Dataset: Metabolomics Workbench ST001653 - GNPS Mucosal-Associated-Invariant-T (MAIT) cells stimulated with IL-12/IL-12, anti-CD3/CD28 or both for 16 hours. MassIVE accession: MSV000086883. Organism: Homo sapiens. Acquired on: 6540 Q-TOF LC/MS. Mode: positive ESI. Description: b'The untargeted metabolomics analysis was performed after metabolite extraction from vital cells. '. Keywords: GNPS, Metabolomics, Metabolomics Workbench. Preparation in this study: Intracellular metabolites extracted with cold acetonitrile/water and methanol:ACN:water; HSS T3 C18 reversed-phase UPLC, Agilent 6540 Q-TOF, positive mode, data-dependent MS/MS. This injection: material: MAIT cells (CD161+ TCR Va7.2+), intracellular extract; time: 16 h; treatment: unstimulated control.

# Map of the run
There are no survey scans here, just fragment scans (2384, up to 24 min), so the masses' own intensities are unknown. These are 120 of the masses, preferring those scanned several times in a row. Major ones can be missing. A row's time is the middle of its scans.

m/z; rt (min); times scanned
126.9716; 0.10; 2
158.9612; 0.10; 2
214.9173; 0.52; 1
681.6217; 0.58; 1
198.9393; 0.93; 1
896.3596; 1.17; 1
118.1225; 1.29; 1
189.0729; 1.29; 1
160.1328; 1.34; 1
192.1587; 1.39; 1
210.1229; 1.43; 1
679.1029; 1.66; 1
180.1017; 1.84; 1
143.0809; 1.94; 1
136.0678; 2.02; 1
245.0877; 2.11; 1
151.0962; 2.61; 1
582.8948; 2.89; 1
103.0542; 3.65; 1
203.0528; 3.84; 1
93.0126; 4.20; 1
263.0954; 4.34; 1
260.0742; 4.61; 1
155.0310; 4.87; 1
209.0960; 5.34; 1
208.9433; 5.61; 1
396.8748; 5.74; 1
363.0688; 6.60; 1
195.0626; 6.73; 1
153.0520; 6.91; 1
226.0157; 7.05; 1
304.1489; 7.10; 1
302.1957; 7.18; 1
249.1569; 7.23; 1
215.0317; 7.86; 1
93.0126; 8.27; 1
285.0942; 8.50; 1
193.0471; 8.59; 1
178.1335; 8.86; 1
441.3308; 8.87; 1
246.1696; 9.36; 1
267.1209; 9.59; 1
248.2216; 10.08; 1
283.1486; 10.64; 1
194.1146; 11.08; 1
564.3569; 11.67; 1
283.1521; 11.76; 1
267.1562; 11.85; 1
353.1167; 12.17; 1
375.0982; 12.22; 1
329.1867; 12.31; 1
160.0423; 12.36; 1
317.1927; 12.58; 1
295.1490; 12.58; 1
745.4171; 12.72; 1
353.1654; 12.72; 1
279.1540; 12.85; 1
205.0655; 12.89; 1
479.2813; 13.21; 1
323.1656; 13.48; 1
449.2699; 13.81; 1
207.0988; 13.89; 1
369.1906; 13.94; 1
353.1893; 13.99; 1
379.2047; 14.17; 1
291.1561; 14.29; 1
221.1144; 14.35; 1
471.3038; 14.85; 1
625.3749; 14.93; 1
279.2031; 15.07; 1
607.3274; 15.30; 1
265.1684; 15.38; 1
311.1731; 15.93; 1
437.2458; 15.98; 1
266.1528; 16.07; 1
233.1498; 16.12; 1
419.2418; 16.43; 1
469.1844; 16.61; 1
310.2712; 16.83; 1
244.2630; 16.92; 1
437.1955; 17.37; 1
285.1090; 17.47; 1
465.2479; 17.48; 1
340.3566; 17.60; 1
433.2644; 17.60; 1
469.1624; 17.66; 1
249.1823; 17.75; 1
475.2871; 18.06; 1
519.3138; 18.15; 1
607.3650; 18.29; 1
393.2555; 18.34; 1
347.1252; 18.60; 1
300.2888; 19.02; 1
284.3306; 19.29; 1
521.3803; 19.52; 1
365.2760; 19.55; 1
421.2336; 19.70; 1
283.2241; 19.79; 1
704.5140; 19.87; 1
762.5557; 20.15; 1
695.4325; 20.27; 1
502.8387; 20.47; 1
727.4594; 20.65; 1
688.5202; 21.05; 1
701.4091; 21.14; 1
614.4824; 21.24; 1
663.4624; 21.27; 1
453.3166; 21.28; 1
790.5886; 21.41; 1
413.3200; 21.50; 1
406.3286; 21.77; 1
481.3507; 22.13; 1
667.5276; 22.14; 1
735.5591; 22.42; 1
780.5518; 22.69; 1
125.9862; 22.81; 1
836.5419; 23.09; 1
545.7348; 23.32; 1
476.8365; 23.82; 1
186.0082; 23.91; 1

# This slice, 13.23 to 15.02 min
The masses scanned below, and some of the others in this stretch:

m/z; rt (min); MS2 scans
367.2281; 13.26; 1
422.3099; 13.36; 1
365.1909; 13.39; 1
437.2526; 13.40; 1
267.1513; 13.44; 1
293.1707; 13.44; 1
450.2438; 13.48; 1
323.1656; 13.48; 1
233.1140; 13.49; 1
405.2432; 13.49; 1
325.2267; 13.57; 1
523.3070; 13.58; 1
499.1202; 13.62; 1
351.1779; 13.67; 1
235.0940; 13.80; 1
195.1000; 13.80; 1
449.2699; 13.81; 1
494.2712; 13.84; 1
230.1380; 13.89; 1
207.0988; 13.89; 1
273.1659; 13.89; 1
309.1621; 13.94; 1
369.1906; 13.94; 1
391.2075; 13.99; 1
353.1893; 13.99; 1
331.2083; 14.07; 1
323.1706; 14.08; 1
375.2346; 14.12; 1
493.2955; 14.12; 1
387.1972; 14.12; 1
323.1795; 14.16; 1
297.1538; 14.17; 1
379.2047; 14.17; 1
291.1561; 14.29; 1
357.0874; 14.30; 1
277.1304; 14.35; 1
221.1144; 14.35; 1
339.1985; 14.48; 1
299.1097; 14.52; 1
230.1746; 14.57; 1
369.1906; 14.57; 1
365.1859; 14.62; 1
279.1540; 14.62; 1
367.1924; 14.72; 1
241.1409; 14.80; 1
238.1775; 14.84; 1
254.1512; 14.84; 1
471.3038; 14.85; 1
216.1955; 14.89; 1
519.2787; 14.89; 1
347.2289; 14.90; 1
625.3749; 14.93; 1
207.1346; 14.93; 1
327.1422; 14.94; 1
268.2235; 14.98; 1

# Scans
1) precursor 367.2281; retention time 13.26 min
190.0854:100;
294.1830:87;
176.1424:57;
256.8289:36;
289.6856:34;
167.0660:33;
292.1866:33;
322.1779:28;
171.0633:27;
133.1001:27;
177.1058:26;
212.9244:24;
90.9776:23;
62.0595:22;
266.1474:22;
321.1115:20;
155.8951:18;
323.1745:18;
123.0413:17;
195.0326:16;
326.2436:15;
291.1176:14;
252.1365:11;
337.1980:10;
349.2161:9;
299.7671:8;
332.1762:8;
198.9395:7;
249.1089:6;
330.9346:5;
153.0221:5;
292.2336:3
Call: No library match. No confident formula. By mass alone: 133.1001 C10H13+, 62.0595 C2H8NO+.

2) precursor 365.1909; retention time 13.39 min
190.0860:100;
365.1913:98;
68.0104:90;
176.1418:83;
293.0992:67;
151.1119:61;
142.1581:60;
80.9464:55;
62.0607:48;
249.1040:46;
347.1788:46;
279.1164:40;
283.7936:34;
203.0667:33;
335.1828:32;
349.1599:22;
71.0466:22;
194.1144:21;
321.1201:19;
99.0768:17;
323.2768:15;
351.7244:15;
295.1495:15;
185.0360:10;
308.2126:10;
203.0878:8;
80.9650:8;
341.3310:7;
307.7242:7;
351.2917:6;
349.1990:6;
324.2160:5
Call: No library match. No confident formula. Precursor loses H2O to 347.1788. By mass alone: 151.1119 C10H15O+, 142.1581 C9H20N+, 62.0607 C2H8NO+.

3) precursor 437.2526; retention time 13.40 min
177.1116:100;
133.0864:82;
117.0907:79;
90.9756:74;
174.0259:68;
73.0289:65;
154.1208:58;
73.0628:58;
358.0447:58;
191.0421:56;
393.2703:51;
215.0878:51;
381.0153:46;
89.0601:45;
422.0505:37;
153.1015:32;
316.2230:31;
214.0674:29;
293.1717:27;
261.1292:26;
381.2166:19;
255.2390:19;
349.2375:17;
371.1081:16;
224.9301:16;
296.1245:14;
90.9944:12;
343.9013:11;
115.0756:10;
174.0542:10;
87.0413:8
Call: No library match. No confident formula. By mass alone: 133.0864 C6H13O3+, 115.0756 C6H11O2+, 89.0601 C4H9O2+, 73.0289 C3H5O2+. Commonly read as 133.0864 (polyethylene glycol unit), 89.0601 (polyethylene glycol unit), though other structures fit.

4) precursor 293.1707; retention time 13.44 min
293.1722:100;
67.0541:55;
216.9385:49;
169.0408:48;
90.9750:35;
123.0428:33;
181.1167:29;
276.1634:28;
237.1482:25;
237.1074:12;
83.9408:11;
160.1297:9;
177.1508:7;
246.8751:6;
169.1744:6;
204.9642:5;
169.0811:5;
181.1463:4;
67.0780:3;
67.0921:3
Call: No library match. No confident formula. Precursor loses C4H8 to 237.1074. By mass alone: 67.0541 C5H7+.

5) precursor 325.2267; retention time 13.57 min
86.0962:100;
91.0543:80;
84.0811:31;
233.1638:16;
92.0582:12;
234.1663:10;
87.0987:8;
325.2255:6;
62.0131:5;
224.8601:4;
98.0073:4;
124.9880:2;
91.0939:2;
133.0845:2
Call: Level 2: Denatonium | C21H29N2O | [M]+ | CC[N+](CC)(CC(=O)Nc1c(C)cccc1C)Cc1ccccc1.
Annotated peaks:
  m/z 84.0811 C5H10N+
  m/z 86.0962 C5H12N+
  m/z 91.0543 C7H7+ benzyl/tropylium
  m/z 233.1638 C14H21N2O+ (C7H8 lost)
  m/z 325.2255 precursor

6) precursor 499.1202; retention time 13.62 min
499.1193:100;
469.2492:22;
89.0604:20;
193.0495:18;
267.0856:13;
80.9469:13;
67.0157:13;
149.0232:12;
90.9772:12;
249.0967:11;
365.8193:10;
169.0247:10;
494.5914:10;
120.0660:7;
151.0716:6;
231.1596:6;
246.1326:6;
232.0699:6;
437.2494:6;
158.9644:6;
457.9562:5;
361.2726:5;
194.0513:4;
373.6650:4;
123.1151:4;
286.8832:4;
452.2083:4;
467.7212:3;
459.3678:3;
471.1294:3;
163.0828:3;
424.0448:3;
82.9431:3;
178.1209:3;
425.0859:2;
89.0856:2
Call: Ion formula probably C23H24NaO11+.

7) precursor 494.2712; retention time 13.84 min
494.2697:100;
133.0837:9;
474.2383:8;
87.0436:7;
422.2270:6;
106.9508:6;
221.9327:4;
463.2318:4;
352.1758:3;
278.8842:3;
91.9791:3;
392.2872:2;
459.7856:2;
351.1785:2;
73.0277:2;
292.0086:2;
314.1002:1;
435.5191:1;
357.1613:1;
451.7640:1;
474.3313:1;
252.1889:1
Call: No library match. No confident formula. By mass alone: 87.0436 C4H7O2+, 73.0277 C3H5O2+.

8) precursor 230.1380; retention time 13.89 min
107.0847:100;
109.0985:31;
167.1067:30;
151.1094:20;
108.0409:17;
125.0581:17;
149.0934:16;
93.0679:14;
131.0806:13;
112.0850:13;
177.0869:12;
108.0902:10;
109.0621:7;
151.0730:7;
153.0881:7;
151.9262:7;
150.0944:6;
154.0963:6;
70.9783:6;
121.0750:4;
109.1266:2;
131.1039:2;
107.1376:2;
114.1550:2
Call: Ion formula C11H20NO4+; adduct and structure open. Estimated probability 0.99.
Annotated peaks:
  m/z 107.0847 C8H11+
  m/z 167.1067 C10H15O2+ (CH5NO2 lost)

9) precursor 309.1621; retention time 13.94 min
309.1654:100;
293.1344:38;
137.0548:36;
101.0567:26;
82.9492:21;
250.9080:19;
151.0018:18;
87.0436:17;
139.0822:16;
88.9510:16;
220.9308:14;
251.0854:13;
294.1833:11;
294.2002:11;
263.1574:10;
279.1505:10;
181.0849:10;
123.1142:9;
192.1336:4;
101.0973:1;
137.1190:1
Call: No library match. No confident formula. Precursor loses CH2O to 279.1505, CH2O2 to 263.1574. By mass alone: 87.0436 C4H7O2+.

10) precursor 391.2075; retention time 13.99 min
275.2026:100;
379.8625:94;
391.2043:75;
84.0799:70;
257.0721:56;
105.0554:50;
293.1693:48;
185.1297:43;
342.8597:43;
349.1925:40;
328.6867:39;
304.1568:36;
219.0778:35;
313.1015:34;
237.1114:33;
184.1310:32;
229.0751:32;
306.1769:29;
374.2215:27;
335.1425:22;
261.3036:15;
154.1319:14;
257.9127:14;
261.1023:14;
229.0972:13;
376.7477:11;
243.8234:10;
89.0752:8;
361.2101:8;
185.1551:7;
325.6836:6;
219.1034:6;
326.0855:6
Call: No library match. No confident formula. By mass alone: 105.0554 C4H9O3+, 84.0799 C5H10N+. Commonly read as 84.0799 (lysine or pipecolate immonium), though other structures fit.

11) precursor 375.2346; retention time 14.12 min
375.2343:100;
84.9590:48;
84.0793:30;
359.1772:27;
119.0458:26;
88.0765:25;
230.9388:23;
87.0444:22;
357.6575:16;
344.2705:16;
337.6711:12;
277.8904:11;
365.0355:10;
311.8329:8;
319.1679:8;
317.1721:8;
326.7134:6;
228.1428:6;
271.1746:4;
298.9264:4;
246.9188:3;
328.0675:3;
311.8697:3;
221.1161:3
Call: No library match. No confident formula. By mass alone: 88.0765 C4H10NO+, 87.0444 C4H7O2+.

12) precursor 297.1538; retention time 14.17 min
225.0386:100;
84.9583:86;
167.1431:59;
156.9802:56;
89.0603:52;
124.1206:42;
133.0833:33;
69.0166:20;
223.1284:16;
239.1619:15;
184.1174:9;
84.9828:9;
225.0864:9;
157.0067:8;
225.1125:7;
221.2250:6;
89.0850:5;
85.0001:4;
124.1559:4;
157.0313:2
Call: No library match. No confident formula. By mass alone: 167.1431 C11H19O+, 89.0603 C4H9O2+. Commonly read as 89.0603 (polyethylene glycol unit), though other structures fit.

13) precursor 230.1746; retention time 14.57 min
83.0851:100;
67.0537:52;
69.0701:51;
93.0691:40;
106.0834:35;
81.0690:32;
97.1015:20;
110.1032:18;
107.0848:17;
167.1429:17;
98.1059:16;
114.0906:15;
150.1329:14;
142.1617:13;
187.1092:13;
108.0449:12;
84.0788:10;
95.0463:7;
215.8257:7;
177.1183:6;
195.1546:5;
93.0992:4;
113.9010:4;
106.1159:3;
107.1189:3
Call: Ion formula C12H24NO3+; adduct and structure open. Estimated probability 0.98.
Annotated peaks:
  m/z 67.0537 C5H7+
  m/z 69.0701 C5H9+
  m/z 81.0690 C6H9+
  m/z 83.0851 C6H11+
  m/z 93.0691 C7H9+
  m/z 97.1015 C7H13+
  m/z 108.0449 C6H6NO+
  m/z 114.0906 C6H12NO+
  m/z 167.1429 C11H19O+ (CH5NO2 lost)

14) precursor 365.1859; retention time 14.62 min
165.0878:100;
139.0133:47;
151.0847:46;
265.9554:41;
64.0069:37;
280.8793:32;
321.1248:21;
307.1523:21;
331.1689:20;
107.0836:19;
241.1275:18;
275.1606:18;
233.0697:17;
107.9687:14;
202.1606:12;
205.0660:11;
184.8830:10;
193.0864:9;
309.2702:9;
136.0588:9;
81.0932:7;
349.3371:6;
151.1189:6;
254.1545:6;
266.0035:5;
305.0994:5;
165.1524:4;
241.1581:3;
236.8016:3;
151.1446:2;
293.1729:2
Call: Ion formula probably C22H25N2O3+. Much of the strong signal is not assigned to this ion.

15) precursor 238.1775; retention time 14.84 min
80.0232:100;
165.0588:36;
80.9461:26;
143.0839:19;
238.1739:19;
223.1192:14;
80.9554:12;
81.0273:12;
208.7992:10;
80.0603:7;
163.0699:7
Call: Ion formula C12H25NNaO2+; adduct and structure open. Another ion of the same compound would help confirm this. Estimated probability 0.97.

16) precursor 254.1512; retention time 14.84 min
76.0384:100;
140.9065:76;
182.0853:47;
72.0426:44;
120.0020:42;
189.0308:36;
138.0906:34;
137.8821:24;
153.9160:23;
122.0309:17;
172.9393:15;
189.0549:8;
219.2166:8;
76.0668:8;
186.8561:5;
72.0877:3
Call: Ion formula C12H25KNO2+; adduct and structure open. Another ion of the same compound would help confirm this. Much of the strong signal is not assigned to this ion.

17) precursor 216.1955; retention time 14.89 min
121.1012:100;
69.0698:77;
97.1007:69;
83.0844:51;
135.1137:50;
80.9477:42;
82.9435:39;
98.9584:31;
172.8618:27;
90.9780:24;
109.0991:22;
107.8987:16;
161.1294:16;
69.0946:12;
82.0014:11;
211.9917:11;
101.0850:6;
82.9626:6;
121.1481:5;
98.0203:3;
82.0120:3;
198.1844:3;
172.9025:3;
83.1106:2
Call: Ion formula C12H26NO2+; adduct and structure open. Much of the strong signal is not assigned to this ion.

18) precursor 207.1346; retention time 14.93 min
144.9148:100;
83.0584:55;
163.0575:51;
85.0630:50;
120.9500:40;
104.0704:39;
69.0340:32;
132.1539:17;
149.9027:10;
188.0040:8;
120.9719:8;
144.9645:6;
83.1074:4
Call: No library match. No confident formula. By mass alone: 104.0704 C4H10NO2+, 69.0340 C4H5O+.

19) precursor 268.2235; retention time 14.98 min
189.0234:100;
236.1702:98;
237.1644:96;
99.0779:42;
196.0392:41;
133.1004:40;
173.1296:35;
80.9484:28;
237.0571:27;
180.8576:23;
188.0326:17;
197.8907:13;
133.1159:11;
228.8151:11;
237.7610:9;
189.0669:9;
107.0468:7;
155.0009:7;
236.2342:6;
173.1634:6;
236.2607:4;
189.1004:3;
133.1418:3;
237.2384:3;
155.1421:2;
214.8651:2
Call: Ion formula probably C14H31NNaO2+. Another ion of the same compound would help confirm this. Much of the strong signal is not assigned to this ion.

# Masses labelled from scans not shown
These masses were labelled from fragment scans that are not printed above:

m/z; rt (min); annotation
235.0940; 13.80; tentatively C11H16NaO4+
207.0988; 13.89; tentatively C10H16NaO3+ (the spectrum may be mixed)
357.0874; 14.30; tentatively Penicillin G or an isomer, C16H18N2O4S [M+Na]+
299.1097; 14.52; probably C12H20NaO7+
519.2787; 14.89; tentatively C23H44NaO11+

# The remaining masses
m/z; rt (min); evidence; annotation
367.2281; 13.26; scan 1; no label
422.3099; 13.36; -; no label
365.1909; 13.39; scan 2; no label
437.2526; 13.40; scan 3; no label
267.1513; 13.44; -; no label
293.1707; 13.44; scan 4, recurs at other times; no label (perhaps background, or a peak's tail)
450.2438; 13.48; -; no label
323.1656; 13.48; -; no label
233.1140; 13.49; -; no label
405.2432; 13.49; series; probably a PEG-type polymer or detergent, one of a series 44.026 Da apart in neutral mass
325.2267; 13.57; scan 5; putatively Denatonium, C21H29N2O [M]+, usually a lab contaminant
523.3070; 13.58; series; probably a PEG-type polymer or detergent, one of a series 44.026 Da apart in neutral mass
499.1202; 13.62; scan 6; tentatively C23H24NaO11+
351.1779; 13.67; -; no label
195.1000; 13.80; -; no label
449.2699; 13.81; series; probably a PEG-type polymer or detergent, one of a series 44.026 Da apart in neutral mass
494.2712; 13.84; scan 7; no label
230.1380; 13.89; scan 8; C11H20NO4+
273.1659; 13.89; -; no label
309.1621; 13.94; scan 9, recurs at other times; no label (perhaps background, or a peak's tail)
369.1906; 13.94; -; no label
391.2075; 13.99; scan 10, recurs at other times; no label (perhaps background, or a peak's tail)
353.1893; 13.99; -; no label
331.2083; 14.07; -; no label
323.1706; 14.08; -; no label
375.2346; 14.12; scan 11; no label
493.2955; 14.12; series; probably a PEG-type polymer or detergent, one of a series 44.026 Da apart in neutral mass
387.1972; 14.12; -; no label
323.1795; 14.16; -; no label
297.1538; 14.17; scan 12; no label
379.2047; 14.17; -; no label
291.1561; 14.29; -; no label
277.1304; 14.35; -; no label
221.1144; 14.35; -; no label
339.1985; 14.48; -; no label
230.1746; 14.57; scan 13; C12H24NO3+
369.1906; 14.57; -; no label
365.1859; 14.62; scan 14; tentatively C22H25N2O3+ (the spectrum may be mixed)
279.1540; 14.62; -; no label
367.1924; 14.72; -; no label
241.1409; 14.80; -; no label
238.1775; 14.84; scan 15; probably C12H25NNaO2+
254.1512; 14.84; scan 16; probably C12H25KNO2+ (the spectrum may be mixed)
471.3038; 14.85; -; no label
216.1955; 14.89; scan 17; probably C12H26NO2+ (the spectrum may be mixed)
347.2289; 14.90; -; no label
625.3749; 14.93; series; probably a PEG-type polymer or detergent, one of a series 44.026 Da apart in neutral mass
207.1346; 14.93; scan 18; no label
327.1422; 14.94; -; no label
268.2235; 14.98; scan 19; tentatively C14H31NNaO2+ (the spectrum may be mixed)